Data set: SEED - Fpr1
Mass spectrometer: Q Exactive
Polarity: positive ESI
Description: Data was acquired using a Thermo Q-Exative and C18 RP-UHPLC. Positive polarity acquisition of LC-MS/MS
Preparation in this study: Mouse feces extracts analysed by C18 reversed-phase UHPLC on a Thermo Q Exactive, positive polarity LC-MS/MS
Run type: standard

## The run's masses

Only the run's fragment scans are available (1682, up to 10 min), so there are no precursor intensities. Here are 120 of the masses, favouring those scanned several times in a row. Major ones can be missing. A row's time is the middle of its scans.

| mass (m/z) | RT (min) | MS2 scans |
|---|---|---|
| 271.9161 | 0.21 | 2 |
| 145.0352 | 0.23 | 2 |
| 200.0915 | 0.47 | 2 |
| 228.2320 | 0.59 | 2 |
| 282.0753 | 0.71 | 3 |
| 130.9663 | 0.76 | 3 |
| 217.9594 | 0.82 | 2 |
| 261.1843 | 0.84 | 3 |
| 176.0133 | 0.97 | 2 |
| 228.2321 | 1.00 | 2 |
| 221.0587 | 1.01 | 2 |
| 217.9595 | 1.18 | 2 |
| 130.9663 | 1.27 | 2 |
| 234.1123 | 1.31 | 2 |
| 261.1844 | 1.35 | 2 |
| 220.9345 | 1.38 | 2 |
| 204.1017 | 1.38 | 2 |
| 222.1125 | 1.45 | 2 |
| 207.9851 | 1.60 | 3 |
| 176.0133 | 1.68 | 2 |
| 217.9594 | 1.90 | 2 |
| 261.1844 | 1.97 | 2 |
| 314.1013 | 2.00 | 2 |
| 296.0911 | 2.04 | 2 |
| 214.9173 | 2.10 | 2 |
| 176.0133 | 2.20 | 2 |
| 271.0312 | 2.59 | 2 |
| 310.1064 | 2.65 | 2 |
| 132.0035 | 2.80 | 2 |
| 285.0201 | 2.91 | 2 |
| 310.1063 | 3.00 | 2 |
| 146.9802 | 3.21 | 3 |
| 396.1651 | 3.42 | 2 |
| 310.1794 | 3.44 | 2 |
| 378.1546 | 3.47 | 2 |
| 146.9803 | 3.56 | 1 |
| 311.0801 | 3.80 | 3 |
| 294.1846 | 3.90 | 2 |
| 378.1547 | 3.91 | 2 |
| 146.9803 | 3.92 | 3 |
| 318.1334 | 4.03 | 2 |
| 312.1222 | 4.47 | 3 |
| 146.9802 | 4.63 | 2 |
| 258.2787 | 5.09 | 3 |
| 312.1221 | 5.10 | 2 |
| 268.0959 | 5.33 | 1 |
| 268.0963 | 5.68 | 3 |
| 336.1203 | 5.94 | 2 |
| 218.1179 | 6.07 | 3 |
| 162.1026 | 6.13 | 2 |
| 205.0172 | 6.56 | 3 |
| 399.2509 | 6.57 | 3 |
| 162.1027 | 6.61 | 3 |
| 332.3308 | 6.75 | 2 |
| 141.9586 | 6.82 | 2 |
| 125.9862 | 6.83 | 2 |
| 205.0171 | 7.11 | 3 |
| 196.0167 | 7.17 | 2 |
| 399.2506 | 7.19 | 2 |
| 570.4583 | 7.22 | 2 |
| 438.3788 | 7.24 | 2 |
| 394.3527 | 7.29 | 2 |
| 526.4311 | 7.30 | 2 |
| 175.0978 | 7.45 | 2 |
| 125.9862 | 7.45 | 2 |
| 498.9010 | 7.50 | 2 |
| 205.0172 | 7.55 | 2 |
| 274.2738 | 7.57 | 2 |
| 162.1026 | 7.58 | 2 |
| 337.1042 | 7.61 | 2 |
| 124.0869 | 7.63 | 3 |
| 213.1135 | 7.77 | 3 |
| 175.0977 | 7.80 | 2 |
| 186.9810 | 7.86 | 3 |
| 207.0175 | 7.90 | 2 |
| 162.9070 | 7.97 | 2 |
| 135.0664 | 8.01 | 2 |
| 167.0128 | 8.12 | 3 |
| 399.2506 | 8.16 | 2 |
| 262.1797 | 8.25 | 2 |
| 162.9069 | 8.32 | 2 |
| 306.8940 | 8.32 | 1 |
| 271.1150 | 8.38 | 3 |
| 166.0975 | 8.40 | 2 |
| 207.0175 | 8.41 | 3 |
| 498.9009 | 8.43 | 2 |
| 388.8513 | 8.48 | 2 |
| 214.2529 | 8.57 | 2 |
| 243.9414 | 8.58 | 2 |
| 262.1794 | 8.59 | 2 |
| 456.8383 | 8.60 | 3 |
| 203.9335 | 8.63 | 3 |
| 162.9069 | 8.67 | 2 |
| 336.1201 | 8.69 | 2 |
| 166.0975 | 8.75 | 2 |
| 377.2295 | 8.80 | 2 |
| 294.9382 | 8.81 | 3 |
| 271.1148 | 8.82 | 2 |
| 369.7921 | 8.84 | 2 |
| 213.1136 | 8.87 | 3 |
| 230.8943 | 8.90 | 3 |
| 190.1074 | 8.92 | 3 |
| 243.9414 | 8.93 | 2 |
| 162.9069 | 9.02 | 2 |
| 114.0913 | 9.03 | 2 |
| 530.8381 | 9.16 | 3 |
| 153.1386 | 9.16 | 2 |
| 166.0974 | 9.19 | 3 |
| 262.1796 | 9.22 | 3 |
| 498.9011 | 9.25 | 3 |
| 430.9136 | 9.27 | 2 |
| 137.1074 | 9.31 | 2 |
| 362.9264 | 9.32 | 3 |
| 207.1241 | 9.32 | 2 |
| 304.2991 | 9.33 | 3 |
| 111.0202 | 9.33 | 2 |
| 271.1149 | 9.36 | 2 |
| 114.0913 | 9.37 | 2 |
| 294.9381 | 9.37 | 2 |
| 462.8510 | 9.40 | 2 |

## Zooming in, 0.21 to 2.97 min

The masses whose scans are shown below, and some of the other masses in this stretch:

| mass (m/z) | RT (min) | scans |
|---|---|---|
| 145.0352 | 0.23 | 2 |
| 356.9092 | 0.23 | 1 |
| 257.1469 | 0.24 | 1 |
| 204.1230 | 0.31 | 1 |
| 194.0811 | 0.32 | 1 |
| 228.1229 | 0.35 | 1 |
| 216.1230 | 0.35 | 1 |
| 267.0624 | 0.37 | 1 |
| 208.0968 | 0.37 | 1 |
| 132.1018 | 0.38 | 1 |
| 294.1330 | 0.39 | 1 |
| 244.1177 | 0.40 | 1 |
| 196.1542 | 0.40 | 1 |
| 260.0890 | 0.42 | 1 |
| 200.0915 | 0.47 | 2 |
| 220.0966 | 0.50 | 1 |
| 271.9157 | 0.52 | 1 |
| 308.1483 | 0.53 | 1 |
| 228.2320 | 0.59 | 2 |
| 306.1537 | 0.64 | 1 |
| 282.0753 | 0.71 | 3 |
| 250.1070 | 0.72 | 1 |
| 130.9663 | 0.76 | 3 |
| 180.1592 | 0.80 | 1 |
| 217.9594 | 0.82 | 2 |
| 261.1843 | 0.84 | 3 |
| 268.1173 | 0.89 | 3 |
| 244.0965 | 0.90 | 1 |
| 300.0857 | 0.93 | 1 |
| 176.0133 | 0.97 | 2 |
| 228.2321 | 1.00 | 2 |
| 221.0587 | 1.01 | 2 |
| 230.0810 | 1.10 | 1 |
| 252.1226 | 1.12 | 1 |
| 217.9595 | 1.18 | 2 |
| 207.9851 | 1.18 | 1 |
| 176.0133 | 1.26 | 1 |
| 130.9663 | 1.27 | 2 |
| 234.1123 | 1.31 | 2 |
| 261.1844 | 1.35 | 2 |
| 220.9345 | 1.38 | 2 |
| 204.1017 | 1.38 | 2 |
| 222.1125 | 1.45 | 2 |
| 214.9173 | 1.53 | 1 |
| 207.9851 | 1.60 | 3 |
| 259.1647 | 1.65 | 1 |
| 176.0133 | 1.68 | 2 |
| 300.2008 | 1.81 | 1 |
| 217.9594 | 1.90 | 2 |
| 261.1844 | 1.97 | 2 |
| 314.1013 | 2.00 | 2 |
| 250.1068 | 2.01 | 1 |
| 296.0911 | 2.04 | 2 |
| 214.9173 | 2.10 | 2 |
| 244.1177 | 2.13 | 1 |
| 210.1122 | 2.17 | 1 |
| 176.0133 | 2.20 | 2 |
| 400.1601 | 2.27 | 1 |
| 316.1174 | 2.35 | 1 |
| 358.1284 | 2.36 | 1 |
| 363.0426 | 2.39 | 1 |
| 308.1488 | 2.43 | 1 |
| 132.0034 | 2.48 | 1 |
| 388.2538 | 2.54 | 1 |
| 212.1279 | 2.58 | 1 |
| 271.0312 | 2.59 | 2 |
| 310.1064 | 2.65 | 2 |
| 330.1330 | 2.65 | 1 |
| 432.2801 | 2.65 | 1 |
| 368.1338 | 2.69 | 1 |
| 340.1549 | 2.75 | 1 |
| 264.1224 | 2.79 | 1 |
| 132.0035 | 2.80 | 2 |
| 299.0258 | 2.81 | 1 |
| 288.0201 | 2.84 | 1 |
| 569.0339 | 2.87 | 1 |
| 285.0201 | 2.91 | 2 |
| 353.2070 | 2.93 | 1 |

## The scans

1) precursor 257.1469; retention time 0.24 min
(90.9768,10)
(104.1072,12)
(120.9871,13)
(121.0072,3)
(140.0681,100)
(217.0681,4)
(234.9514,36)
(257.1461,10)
The ion is C10H22N2NaO4+. (p = 0.98).
Peak assignments: 257.1461: C10H22N2NaO4+ precursor | 140.0681: C5H11NNaO2+ | 104.1072: C5H14NO+

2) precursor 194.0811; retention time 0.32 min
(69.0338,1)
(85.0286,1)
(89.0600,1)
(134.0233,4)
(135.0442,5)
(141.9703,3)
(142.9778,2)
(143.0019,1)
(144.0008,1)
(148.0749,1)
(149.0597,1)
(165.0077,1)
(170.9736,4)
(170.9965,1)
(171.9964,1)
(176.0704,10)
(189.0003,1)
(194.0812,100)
The ion is C10H12NO3+. (p = 0.99).
Peak assignments: 194.0812: C10H12NO3+ precursor | 176.0704: C10H10NO2+ loss of H2O | 149.0597: C9H9O2+ loss of CH3NO | 148.0749: C9H10NO+ loss of CH2O2 | 135.0442: C8H7O2+ loss of C2H5NO | 134.0233: C7H4NO2+ loss of C3H8O | 89.0600: C4H9O2+ | 85.0286: C4H5O2+ | 69.0338: C4H5O+

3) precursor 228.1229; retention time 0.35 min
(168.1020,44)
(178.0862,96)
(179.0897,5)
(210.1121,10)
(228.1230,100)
The ion is C11H18NO4+. (p = 0.99).
Peak assignments: 228.1230: C11H18NO4+ precursor | 210.1121: C11H16NO3+ loss of H2O | 178.0862: C10H12NO2+ | 168.1020: C9H14NO2+ loss of C2H4O2

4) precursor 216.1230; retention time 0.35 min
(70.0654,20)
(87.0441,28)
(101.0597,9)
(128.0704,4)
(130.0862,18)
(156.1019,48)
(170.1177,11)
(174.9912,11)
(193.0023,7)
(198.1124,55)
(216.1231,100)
Ion C10H18NO4+, likely [M+H]+ of C10H17NO4; structure open. (p = 0.92).
Peak assignments: 216.1231: C10H18NO4+ precursor | 198.1124: C10H16NO3+ loss of H2O | 170.1177: C9H16NO2+ loss of CH2O2 | 156.1019: C8H14NO2+ loss of C2H4O2 | 130.0862: C6H12NO2+ loss of C4H6O2 | 128.0704: C6H10NO2+ loss of C4H8O2 | 101.0597: C5H9O2+ | 87.0441: C4H7O2+ | 70.0654: C4H8N+

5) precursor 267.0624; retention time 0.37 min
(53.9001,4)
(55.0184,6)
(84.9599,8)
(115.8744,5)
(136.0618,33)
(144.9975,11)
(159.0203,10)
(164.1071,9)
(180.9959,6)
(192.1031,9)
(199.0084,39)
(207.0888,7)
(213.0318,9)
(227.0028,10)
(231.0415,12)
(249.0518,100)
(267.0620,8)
Best ion formula, uncertain: C11H16KO5+. This ion alone may not settle the call. (p = 0.66).
Peak assignments: 267.0620: C11H16KO5+ precursor | 249.0518: C11H14KO4+ loss of H2O | 231.0415: C11H12KO3+ loss of 2 H2O | 213.0318: C11H10KO2+ loss of 3 H2O | 159.0203: C8H8KO+ | 55.0184: C3H3O+

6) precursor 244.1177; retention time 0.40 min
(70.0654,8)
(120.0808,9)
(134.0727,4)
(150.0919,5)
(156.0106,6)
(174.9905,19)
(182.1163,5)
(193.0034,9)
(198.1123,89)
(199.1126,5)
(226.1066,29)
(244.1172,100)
Ion C11H18NO5+, likely [M+H]+ of C11H17NO5; structure open. (p = 0.87). Class: Carboxylic acids and derivatives.
Peak assignments: 244.1172: C11H18NO5+ precursor | 226.1066: C11H16NO4+ loss of H2O | 198.1123: C10H16NO3+ loss of CH2O2 | 150.0919: C9H12NO+ loss of C2H6O4 | 120.0808: C8H10N+ | 70.0654: C4H8N+

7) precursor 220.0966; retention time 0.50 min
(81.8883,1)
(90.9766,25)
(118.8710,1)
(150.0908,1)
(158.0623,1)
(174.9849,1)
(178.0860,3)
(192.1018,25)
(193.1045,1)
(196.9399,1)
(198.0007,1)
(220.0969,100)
The ion is C12H14NO3+. This ion alone may not settle the call. (p = 0.95).
Peak assignments: 220.0969: C12H14NO3+ precursor | 192.1018: C11H14NO2+ loss of CO | 178.0860: C10H12NO2+ loss of C2H2O

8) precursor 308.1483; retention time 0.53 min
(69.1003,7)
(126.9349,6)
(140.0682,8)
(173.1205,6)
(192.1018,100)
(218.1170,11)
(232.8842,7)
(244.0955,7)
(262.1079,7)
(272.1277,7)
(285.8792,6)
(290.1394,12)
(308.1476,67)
Best ion formula, uncertain: C16H22NO5+. (p = 0.57).
Peak assignments: 308.1476: C16H22NO5+ precursor | 290.1394: C16H20NO4+ loss of H2O | 272.1277: C16H18NO3+ loss of 2 H2O | 262.1079: C14H16NO4+ loss of C2H6O | 244.0955: C14H14NO3+ | 218.1170: C13H16NO2+ loss of C3H6O3 | 192.1018: C11H14NO2+

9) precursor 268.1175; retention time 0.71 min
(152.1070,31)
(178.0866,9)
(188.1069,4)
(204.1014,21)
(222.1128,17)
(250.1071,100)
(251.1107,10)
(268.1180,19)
Ion C13H18NO5+, likely [M+H]+ of C13H17NO5; structure open. (p = 0.89).
Peak assignments: 268.1180: C13H18NO5+ precursor | 250.1071: C13H16NO4+ loss of H2O | 222.1128: C12H16NO3+ loss of CH2O2 | 204.1014: C12H14NO2+ loss of CH2O2 + H2O | 178.0866: C10H12NO2+ loss of C3H6O3 | 152.1070: C9H14NO+

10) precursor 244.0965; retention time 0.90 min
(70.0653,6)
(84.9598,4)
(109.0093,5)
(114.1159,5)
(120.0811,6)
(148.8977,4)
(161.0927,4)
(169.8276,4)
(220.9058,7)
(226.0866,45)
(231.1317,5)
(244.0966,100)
Ion C14H14NO3+, likely [M+H]+ of C14H13NO3; structure open. (p = 0.80).
Peak assignments: 244.0966: C14H14NO3+ precursor | 226.0866: C14H12NO2+ loss of H2O | 120.0811: C8H10N+ | 70.0653: C4H8N+

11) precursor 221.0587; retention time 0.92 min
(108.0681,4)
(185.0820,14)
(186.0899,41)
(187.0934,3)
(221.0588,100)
Ion C10H10ClN4+, likely [M+H]+ of C10H9ClN4; structure open. (p = 0.98).
Peak assignments: 221.0588: C10H10ClN4+ precursor | 186.0899: C10H10N4+• | 185.0820: C10H9N4+ loss of HCl
Chance of each structure for C10H9ClN4 [M+H]+: 0.16 4-N-(6-chloropyridazin-3-yl)benzene-1,4-diamine, Nc1ccc(Nc2ccc(Cl)nn2)cc1 | 0.04 4-N-(5-chloropyrimidin-2-yl)benzene-1,4-diamine, Nc1ccc(Nc2ncc(Cl)cn2)cc1 | 0.03 Nc1ccc(Nc2nccc(Cl)n2)cc1 (in silico) | 0.77 something else

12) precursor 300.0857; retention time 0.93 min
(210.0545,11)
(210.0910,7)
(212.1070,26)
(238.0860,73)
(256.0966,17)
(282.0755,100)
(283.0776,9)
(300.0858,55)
Ion C16H14NO5+, likely [M+H]+ of C16H13NO5; structure open. (p = 0.91).
Peak assignments: 300.0858: C16H14NO5+ precursor | 282.0755: C16H12NO4+ loss of H2O | 256.0966: C15H14NO3+ loss of CO2 | 238.0860: C15H12NO2+ loss of CH2O3 | 212.1070: C14H14NO+ loss of C2O4 | 210.0910: C14H12NO+ loss of C2H2O4 | 210.0545: C13H8NO2+ loss of C3H6O3

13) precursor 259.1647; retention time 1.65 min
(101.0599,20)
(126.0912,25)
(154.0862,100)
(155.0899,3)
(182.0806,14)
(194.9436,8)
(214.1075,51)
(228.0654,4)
The ion is C12H23N2O4+. (p = 0.99).
Peak assignments: 214.1075: C10H16NO4+ loss of C2H7N | 182.0806: C9H12NO3+ | 154.0862: C8H12NO2+ | 126.0912: C7H12NO+ | 101.0599: C5H9O2+

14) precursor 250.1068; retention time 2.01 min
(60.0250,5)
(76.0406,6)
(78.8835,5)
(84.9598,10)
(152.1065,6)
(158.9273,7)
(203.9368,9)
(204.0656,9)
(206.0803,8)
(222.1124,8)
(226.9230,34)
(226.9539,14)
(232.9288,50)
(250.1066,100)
Precursor loses CO to 222.1124, C2H6O to 204.0656.

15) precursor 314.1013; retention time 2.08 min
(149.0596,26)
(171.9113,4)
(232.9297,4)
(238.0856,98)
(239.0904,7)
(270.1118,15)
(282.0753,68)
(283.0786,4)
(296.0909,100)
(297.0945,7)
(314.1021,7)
Ion C17H16NO5+, likely [M+H]+ of C17H15NO5; structure open. (p = 0.92).
Peak assignments: 314.1021: C17H16NO5+ precursor | 296.0909: C17H14NO4+ loss of H2O | 282.0753: C16H12NO4+ loss of CH4O | 270.1118: C16H16NO3+ loss of CO2 | 238.0856: C15H12NO2+ loss of C2H4O3 | 149.0596: C9H9O2+

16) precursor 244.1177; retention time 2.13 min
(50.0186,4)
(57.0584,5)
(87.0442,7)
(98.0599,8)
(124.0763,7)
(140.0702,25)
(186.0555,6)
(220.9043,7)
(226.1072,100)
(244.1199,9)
Ion C11H18NO5+, likely [M+H]+ of C11H17NO5; structure open. (p = 0.74).
Peak assignments: 244.1199: C11H18NO5+ precursor | 226.1072: C11H16NO4+ loss of H2O | 140.0702: C7H10NO2+ | 124.0763: C7H10NO+ | 98.0599: C5H8NO+ | 87.0442: C4H7O2+

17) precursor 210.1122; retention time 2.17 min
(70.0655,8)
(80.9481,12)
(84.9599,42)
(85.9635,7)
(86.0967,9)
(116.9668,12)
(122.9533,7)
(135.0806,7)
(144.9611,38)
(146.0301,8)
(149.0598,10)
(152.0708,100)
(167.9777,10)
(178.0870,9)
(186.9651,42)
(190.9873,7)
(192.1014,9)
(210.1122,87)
The ion is C11H16NO3+.

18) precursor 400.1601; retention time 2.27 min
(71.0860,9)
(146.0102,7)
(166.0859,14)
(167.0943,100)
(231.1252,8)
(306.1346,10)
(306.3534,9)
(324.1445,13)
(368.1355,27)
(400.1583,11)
Precursor loses CH4O to 368.1355. Tentative formulas, best first: C18H26NO9+, score 0.78; C19H30NO4S2+, score 0.08. If right, neutral C18H22O9, [M+NH4]+. Under C18H26NO9+: peaks explained: 368.1355 C17H22NO8+, 324.1445 C16H22NO6+, 306.1346 C16H20NO5+, 166.0859 C9H12NO2+, 71.0860 C5H11+.

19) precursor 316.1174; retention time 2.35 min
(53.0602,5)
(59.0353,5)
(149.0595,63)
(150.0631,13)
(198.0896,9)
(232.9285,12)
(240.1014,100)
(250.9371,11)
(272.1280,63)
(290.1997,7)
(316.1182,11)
Ion C17H18NO5+, likely [M+H]+ of C17H17NO5; structure open. (p = 0.86).
Peak assignments: 316.1182: C17H18NO5+ precursor | 272.1280: C16H18NO3+ loss of CO2 | 240.1014: C15H14NO2+ loss of C2H4O3 | 149.0595: C9H9O2+

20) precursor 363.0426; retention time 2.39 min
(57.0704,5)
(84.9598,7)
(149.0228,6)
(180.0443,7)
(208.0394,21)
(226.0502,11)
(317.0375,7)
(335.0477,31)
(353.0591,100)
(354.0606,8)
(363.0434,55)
Precursor loses CO to 335.0477.

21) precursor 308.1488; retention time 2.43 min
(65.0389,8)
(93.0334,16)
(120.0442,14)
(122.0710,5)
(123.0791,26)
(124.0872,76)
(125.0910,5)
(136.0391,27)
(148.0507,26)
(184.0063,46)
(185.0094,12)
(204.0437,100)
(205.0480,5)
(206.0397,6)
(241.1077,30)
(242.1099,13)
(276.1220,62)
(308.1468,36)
Best ion formula, uncertain: C16H22NO5+. This ion alone may not settle the call.

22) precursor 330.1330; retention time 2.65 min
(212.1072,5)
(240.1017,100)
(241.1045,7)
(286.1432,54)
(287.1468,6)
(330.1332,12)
Ion C18H20NO5+, likely [M+H]+ of C18H19NO5; structure open. (p = 0.74).
Peak assignments: 330.1332: C18H20NO5+ precursor | 286.1432: C17H20NO3+ loss of CO2 | 240.1017: C15H14NO2+ loss of C3H6O3 | 212.1072: C14H14NO+

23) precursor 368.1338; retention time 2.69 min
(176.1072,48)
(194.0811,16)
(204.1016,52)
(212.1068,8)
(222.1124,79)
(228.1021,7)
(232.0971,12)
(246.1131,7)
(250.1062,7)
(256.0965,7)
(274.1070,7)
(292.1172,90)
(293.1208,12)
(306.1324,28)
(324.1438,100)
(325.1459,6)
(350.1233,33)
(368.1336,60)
Ion C17H22NO8+, likely [M+H]+ of C17H21NO8; structure open. (p = 0.91).
Peak assignments: 368.1336: C17H22NO8+ precursor | 350.1233: C17H20NO7+ loss of H2O | 324.1438: C16H22NO6+ loss of CO2 | 306.1324: C16H20NO5+ loss of CH2O3 | 292.1172: C15H18NO5+ loss of C2H4O3 | 274.1070: C15H16NO4+ loss of C2H6O4 | 256.0965: C15H14NO3+ | 250.1062: C13H16NO4+ | 246.1131: C14H16NO3+ | 232.0971: C13H14NO3+ | 228.1021: C14H14NO2+ | 222.1124: C12H16NO3+ | 212.1068: C14H14NO+ | 204.1016: C12H14NO2+ | 194.0811: C10H12NO3+ | 176.1072: C11H14NO+

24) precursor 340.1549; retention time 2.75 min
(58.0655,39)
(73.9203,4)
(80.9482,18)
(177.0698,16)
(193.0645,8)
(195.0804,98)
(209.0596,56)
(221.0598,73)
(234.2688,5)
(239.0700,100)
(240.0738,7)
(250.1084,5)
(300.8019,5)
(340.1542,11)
The ion is C20H22NO4+. (p = 0.96).
Peak assignments: 340.1542: C20H22NO4+ precursor | 250.1084: C13H16NO4+ loss of C7H6 | 239.0700: C15H11O3+ | 221.0598: C15H9O2+ | 209.0596: C14H9O2+ | 195.0804: C14H11O+ | 193.0645: C14H9O+ | 177.0698: C14H9+ | 58.0655: C3H8N+

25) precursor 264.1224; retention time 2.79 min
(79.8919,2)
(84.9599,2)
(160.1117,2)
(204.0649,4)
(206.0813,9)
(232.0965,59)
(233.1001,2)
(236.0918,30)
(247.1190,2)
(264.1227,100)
Ion C14H18NO4+, likely [M+H]+ of C14H17NO4; structure open. (p = 0.87).
Peak assignments: 264.1227: C14H18NO4+ precursor | 236.0918: C12H14NO4+ loss of C2H4 | 232.0965: C13H14NO3+ loss of CH4O | 206.0813: C11H12NO3+ loss of C3H6O | 204.0649: C11H10NO3+ loss of C3H8O | 160.1117: C11H14N+

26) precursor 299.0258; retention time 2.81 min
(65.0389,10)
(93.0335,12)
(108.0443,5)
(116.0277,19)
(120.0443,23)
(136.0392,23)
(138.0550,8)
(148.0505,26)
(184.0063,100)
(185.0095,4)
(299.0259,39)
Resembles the [M+H]+ spectrum of sulfamethizole (Cc1nnc(NS(=O)(=O)c2ccc(N)cc2)s1, m/z 271.0318); the precursor differs by +CO. Ion C10H11N4O3S2+, neutral C10H10N4O3S2. The link is tentative.
Peak assignments: 299.0259: C10H11N4O3S2+ precursor | 184.0063: C7H6NO3S+ | 148.0505: C7H6N3O+ | 138.0550: C7H8NO2+ | 136.0392: C7H6NO2+ | 120.0443: C7H6NO+ | 116.0277: C3H6N3S+ | 108.0443: C6H6NO+ | 93.0335: C6H5O+ | 65.0389: C5H5+

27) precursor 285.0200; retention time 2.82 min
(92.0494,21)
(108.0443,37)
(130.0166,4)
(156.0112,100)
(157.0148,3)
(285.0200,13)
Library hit: Sulfachloropyridazine; C10H9ClN4O2S; [M+H]+; c1cc(S(=O)(=O)Nc2ccc(Cl)nn2)ccc1N. Ambiguous: Sulfaclozine (Nc1ccc(S(=O)(=O)Nc2cncc(Cl)n2)cc1) fits too.
Peak assignments: 285.0200: C10H10ClN4O2S+ precursor | 156.0112: C6H6NO2S+ | 130.0166: C4H5ClN3+ | 108.0443: C6H6NO+ | 92.0494: C6H6N+

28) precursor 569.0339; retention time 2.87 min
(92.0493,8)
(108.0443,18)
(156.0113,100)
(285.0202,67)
Comes out with scan 27, and together they fit one molecule, C10H9ClN4O2S, as [M+H]+ there and [2M+H]+ here. That would make the ion C20H19Cl2N8O4S2+.
Peak assignments: 108.0443: C6H6NO+ | 92.0493: C6H6N+

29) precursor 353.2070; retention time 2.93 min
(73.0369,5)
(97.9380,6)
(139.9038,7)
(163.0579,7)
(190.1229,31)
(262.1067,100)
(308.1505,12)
Best ion formula, uncertain: C21H30NaO3+. This ion alone may not settle the call. Much of the strong signal is not assigned to this ion.

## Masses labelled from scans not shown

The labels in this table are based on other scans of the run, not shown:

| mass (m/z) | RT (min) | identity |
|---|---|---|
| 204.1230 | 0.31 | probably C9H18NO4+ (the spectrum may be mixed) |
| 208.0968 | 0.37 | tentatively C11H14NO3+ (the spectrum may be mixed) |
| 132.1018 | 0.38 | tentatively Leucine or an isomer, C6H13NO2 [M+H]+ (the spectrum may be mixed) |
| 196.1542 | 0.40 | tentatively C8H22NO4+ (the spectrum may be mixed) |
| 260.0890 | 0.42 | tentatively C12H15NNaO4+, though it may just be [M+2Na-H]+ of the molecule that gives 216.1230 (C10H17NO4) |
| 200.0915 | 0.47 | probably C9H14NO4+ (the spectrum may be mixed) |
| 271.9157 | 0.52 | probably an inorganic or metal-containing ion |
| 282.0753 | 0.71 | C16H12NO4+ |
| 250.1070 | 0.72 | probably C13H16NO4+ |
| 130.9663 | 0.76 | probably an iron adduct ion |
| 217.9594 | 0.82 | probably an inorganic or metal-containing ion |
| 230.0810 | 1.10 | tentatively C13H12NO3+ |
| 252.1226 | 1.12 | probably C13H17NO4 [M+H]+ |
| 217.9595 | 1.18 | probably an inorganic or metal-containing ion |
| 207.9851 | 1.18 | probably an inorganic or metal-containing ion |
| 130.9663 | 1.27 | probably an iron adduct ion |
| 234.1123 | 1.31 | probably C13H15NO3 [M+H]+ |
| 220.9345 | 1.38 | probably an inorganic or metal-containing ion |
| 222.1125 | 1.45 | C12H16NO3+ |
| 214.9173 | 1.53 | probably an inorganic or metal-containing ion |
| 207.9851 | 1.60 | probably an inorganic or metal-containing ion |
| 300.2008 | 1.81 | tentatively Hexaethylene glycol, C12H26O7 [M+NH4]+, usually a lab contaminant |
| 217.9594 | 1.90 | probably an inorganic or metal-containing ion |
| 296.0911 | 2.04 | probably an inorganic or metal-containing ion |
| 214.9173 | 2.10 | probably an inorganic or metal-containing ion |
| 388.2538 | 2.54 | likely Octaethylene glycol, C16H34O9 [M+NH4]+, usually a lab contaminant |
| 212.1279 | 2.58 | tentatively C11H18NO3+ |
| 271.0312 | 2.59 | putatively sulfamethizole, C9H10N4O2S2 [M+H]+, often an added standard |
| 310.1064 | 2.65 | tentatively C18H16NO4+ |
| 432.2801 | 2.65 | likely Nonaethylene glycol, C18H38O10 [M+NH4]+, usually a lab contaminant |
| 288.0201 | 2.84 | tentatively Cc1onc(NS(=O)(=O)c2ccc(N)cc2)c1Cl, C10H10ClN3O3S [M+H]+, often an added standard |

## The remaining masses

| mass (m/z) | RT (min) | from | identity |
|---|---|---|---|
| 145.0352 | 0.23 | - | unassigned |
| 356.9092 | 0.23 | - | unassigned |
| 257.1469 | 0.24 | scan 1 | C10H22N2NaO4+ |
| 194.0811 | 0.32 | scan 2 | C10H12NO3+ |
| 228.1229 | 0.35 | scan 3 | C11H18NO4+ |
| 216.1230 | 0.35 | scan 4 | probably C10H17NO4 [M+H]+ |
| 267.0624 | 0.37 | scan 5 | tentatively C11H16KO5+ |
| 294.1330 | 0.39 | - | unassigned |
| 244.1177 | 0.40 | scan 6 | probably C11H17NO5 [M+H]+ |
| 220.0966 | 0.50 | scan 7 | probably C12H14NO3+ |
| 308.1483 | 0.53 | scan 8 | tentatively C16H22NO5+ |
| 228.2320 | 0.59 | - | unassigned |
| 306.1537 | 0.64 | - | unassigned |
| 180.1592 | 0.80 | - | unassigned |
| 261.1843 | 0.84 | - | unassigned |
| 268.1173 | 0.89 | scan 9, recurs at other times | probably C13H17NO5 [M+H]+ (perhaps background, or a peak's tail) |
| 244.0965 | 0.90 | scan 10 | probably C14H13NO3 [M+H]+ |
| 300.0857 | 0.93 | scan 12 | probably C16H13NO5 [M+H]+ |
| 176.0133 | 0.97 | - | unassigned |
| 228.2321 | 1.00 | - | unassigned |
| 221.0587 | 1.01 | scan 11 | probably C10H9ClN4 [M+H]+ |
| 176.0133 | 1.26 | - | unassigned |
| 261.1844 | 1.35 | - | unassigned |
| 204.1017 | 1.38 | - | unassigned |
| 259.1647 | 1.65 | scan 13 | C12H23N2O4+ |
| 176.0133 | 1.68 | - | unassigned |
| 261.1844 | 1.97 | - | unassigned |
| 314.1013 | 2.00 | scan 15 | probably C17H15NO5 [M+H]+ |
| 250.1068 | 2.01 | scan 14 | unassigned |
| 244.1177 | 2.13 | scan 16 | probably C11H17NO5 [M+H]+ |
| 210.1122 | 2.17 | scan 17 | probably C11H16NO3+ |
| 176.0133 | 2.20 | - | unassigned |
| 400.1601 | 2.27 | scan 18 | unassigned |
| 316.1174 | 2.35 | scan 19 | probably C17H17NO5 [M+H]+ |
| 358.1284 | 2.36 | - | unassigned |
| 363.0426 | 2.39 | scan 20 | unassigned |
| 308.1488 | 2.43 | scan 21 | tentatively C16H22NO5+ |
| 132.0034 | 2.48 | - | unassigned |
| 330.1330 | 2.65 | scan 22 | probably C18H19NO5 [M+H]+ |
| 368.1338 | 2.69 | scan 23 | probably C17H21NO8 [M+H]+ |
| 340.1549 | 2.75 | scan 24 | C20H22NO4+ |
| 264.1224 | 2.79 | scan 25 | probably C14H17NO4 [M+H]+ |
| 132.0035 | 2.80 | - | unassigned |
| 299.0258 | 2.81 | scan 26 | probably C10H10N4O3S2 [M+H]+ |
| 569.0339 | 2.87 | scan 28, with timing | probably [2M+H]+ of the molecule that gives 285.0201 (putatively Sulfachloropyridazine or an isomer), often an added standard |
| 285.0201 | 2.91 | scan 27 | putatively Sulfachloropyridazine or an isomer, C10H9ClN4O2S [M+H]+, often an added standard |
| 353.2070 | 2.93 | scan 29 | tentatively C21H30NaO3+ (the spectrum may be mixed) |

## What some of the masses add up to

- At 2.91 min, 2 masses probably come from one molecule, putatively Sulfachloropyridazine or an isomer (C10H9ClN4O2S), often an added standard: 285.0201 [M+H]+ and 569.0339 [2M+H]+.